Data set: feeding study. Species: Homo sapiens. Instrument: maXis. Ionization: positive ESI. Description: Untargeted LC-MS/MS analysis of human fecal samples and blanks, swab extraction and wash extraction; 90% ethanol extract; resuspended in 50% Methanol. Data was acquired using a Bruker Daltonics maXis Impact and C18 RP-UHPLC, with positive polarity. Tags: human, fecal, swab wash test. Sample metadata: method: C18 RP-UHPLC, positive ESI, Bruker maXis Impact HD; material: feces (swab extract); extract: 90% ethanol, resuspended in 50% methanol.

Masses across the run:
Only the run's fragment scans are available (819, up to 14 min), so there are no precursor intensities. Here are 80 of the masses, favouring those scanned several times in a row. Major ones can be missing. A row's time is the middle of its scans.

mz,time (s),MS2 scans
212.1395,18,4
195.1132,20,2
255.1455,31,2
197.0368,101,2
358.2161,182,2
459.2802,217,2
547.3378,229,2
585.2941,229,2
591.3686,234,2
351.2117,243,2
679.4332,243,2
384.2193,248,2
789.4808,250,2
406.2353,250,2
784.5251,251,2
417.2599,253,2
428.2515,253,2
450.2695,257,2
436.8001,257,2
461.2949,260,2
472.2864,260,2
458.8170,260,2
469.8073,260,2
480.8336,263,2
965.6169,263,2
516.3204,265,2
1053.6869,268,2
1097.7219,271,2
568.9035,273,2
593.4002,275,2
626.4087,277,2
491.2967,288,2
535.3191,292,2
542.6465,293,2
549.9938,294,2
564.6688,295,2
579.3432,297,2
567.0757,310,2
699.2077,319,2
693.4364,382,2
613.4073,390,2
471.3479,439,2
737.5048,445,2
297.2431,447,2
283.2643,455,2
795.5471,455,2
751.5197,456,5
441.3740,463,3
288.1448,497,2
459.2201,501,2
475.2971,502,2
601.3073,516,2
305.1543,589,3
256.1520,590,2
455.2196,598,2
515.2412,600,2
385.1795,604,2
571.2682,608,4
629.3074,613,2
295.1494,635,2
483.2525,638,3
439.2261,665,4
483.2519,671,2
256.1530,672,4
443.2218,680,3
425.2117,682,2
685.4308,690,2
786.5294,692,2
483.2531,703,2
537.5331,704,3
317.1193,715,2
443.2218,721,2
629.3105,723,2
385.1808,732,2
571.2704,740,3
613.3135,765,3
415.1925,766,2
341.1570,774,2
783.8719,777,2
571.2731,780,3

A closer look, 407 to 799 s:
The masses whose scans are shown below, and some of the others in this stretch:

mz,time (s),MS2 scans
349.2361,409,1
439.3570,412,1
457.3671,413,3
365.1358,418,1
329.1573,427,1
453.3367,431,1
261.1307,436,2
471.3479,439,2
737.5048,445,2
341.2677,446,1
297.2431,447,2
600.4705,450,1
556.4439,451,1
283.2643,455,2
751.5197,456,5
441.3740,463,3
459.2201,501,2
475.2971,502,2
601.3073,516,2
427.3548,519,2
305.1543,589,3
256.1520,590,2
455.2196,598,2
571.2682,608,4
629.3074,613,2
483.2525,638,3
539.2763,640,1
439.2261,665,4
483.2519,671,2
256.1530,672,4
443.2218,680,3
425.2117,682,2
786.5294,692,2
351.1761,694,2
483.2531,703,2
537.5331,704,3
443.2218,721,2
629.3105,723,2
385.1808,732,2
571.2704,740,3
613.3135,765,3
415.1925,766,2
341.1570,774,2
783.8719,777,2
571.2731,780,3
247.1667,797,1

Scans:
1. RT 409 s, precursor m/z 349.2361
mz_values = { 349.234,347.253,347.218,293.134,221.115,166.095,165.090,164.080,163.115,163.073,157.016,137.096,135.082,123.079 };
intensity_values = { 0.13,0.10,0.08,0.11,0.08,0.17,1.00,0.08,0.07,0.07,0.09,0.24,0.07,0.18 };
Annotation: Composition C21H33O4+; not identified further. A better scan would help confirm this.
Structure candidates for C21H32O4 [M+H]+, most likely first: 7'-Carboxy-alpha-chromanol, Cc1c(C)c2c(c(C)c1O)CCC(C)(CCCC(C)CCC(=O)O)O2, p=32%; other, p=68%
Assigned peaks: 123.079 = C8H11O+; 135.082 = C9H11O+; 137.096 = C9H13O+; 165.090 = C10H13O2+; 221.115 = C13H17O3+; 349.234 = C21H33O4+ precursor

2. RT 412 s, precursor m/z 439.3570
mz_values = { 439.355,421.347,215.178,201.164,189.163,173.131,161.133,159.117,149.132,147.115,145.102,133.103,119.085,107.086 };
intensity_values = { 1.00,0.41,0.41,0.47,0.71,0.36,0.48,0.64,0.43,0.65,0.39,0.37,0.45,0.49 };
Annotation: Composition C30H47O2+; not identified further. Likely class: Prenol lipids.
Assigned peaks: 107.086 = C8H11+; 119.085 = C9H11+; 133.103 = C10H13+; 145.102 = C11H13+; 147.115 = C11H15+; 149.132 = C11H17+; 159.117 = C12H15+; 161.133 = C12H17+; 173.131 = C13H17+; 189.163 = C14H21+; 201.164 = C15H21+; 215.178 = C16H23+; 421.347 = C30H45O+ (loss of H2O); 439.355 = C30H47O2+ precursor

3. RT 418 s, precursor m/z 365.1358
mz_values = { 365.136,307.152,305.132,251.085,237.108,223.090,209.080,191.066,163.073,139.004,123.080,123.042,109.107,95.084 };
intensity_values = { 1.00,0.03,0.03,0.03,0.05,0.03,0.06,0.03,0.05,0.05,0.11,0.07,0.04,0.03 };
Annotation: Tentative composition C20H22NaO5+.
Assigned peaks: 123.042 = C5H8NaO2+; 163.073 = C8H12NaO2+; 365.136 = C20H22NaO5+ precursor

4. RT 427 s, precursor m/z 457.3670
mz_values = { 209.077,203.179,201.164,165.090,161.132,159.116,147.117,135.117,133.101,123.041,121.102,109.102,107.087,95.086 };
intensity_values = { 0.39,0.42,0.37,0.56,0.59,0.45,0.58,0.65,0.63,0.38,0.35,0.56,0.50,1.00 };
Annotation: Composition C30H49O3+; not identified further.
Assigned peaks: 95.086 = C7H11+; 107.087 = C8H11+; 109.102 = C8H13+; 121.102 = C9H13+; 133.101 = C10H13+; 135.117 = C10H15+; 147.117 = C11H15+; 159.116 = C12H15+; 161.132 = C12H17+; 165.090 = C10H13O2+; 201.164 = C15H21+; 203.179 = C15H23+

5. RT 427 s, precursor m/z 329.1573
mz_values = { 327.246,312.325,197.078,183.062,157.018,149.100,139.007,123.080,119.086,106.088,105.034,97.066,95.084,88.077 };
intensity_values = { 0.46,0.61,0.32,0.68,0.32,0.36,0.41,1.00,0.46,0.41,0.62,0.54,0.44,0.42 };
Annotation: Fragments with one fitting formula: 119.086 C9H11+, 106.088 C4H12NO2+, 97.066 C6H9O+, 88.077 C4H10NO+.

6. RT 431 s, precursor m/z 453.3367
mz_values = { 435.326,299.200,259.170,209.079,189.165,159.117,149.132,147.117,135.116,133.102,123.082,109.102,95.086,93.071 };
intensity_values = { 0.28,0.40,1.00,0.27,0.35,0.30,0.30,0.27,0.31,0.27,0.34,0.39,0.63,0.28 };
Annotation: Tentative composition C30H45O3+.
Assigned peaks: 93.071 = C7H9+; 95.086 = C7H11+; 109.102 = C8H13+; 123.082 = C8H11O+; 133.102 = C10H13+; 135.116 = C10H15+; 147.117 = C11H15+; 149.132 = C11H17+; 159.117 = C12H15+; 189.165 = C14H21+; 259.170 = C17H23O2+; 299.200 = C20H27O2+; 435.326 = C30H43O2+ (loss of H2O)

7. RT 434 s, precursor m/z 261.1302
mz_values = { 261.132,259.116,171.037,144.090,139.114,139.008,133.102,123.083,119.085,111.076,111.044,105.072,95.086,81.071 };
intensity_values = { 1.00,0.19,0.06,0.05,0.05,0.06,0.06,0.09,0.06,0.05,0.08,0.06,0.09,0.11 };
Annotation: Fragments with one fitting formula: 139.114 C9H15O+, 81.071 C6H9+.

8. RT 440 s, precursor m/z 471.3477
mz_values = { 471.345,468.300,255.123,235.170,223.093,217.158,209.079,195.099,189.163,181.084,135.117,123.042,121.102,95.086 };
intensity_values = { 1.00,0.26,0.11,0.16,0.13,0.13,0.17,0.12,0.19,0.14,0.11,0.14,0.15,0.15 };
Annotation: Composition C30H47O4+; not identified further.
Structure candidates for C30H46O4 [M+H]+, most likely first: enoxolone, CC1(C(=O)O)CCC2(C)CCC3(C)C(=CC(=O)C4C5(C)CCC(O)C(C)(C)C5CCC43C)C2C1, p=23%; CC1(OC=O)CCC2(C)CCC3(C)C(=CC(=O)C4C5(C)CCC(O)C(C)(C)C5CCC43C)C2C1, p=3%; other, p=74%
Assigned peaks: 95.086 = C7H11+; 121.102 = C9H13+; 135.117 = C10H15+; 181.084 = C10H13O3+; 189.163 = C14H21+; 209.079 = C11H13O4+; 217.158 = C15H21O+; 235.170 = C15H23O2+; 471.345 = C30H47O4+ precursor

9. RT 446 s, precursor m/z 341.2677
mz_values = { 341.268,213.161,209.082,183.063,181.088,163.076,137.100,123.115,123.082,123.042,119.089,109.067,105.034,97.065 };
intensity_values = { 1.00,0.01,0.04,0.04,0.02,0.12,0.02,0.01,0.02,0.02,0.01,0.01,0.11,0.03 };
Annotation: Tentative composition C20H37O4+. A better scan would help confirm this.
Assigned peaks: 97.065 = C6H9O+; 105.034 = C7H5O+; 163.076 = C10H11O2+; 181.088 = C10H13O3+; 341.268 = C20H37O4+ precursor

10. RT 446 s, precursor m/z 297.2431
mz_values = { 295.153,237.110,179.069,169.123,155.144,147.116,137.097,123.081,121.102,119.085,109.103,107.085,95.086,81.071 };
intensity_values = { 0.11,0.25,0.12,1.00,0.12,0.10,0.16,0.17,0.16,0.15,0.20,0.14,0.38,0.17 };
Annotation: Tentative composition C18H33O3+. A better scan would help confirm this.
Assigned peaks: 81.071 = C6H9+; 95.086 = C7H11+; 107.085 = C8H11+; 109.103 = C8H13+; 119.085 = C9H11+; 121.102 = C9H13+; 123.081 = C8H11O+; 137.097 = C9H13O+; 147.116 = C11H15+; 155.144 = C10H19O+; 169.123 = C10H17O2+

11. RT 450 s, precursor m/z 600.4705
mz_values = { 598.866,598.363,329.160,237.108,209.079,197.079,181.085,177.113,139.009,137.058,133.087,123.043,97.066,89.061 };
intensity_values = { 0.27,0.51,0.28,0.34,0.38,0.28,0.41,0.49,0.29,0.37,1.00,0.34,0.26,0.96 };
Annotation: Tentatively Polidocanol, CCCCCCCCCCCCOCCOCCOCCOCCOCCOCCOCCOCCOCCO or a related isomer (C30H62O10, [M+NH4]+). Likely class: Organooxygen compounds.
Assigned peaks: 89.061 = C4H9O2+; 97.066 = C6H9O+; 123.043 = C7H7O2+; 133.087 = C6H13O3+; 177.113 = C8H17O4+; 181.085 = C10H13O3+; 197.079 = C10H13O4+

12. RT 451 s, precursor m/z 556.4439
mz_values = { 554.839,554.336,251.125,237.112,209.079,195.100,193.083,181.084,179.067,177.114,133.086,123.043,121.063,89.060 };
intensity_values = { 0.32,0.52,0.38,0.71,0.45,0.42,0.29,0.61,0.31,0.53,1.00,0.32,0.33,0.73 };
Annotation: Tentative composition C28H62NO9+.

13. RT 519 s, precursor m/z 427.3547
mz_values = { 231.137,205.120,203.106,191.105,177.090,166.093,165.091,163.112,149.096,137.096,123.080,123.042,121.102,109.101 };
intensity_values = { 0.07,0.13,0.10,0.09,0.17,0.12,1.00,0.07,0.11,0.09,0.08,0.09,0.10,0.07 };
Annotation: Composition C29H47O2+; not identified further. Likely class: Prenol lipids.
Structure candidates for C29H46O2 [M+H]+, most likely first: CC(C)=CCCC(C)=CCCC(C)CCCC1(C)CCc2c(C)c(O)c(C)c(C)c2O1, p=41%; other, p=59%
Assigned peaks: 109.101 = C8H13+; 121.102 = C9H13+; 123.080 = C8H11O+; 137.096 = C9H13O+; 149.096 = C10H13O+; 163.112 = C11H15O+; 165.091 = C10H13O2+; 177.090 = C11H13O2+; 203.106 = C13H15O2+; 205.120 = C13H17O2+; 231.137 = C15H19O2+

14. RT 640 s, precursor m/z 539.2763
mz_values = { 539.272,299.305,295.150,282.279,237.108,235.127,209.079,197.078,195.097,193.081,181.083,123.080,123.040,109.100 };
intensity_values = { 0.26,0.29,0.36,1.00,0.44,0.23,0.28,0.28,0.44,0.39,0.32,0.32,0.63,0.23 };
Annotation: Formula candidates: C27H43N2O7S+, score 0.08.

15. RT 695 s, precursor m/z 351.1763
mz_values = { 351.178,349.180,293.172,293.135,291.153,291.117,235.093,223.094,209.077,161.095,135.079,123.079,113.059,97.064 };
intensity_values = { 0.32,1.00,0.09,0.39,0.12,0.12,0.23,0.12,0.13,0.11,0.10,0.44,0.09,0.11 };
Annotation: Tentative composition C17H28NaO6+. The call may need more than this one scan.
Assigned peaks: 113.059 = C6H9O2+; 135.079 = C7H12NaO+; 209.077 = C9H14NaO4+; 235.093 = C11H16NaO4+; 293.135 = C14H22NaO5+ (loss of C3H6O); 293.172 = C15H26NaO4+ (loss of C2H2O2); 351.178 = C17H28NaO6+ precursor

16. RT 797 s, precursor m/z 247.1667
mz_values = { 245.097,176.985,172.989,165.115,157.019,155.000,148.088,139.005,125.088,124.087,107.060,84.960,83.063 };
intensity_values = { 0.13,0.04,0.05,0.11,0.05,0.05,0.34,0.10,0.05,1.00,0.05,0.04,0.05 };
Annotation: Composition C12H19N6+; not identified further.
Assigned peaks: 107.060 = C6H7N2+; 124.087 = C6H10N3+; 148.088 = C8H10N3+ (loss of C4H9N3); 165.115 = C8H13N4+ (loss of C4H6N2)

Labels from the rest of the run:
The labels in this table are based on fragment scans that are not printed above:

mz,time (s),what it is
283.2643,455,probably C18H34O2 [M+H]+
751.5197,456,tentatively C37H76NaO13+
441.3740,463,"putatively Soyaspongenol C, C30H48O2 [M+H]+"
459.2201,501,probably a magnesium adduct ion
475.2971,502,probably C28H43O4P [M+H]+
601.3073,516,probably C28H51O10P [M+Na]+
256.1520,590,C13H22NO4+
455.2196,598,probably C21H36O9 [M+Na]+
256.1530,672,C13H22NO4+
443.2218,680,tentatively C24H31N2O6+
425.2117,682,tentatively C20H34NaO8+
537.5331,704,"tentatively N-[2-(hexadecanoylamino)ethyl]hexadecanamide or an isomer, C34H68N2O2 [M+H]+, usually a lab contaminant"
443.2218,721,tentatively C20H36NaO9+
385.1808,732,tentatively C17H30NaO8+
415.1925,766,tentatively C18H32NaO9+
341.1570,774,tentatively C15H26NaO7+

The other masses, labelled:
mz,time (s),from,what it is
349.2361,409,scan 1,probably C21H33O4+
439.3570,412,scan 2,C30H47O2+
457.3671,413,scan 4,C30H49O3+
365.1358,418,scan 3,tentatively C20H22NaO5+
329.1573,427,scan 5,unassigned
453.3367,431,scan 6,tentatively C30H45O3+
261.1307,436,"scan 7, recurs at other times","unassigned (perhaps background, or a peak's tail)"
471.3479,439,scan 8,C30H47O4+
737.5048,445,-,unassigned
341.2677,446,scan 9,tentatively C20H37O4+
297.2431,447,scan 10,tentatively C18H33O3+
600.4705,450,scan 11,"tentatively Polidocanol or an isomer, C30H62O10 [M+NH4]+, usually a lab contaminant"
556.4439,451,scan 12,tentatively C28H62NO9+
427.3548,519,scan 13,C29H47O2+
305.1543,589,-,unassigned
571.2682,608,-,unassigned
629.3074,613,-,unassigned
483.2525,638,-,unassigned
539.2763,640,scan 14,unassigned
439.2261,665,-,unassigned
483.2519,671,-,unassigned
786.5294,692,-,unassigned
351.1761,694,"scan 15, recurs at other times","tentatively C17H28NaO6+ (perhaps background, or a peak's tail)"
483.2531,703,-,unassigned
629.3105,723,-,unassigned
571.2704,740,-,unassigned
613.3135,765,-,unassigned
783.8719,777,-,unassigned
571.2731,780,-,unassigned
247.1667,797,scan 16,C12H19N6+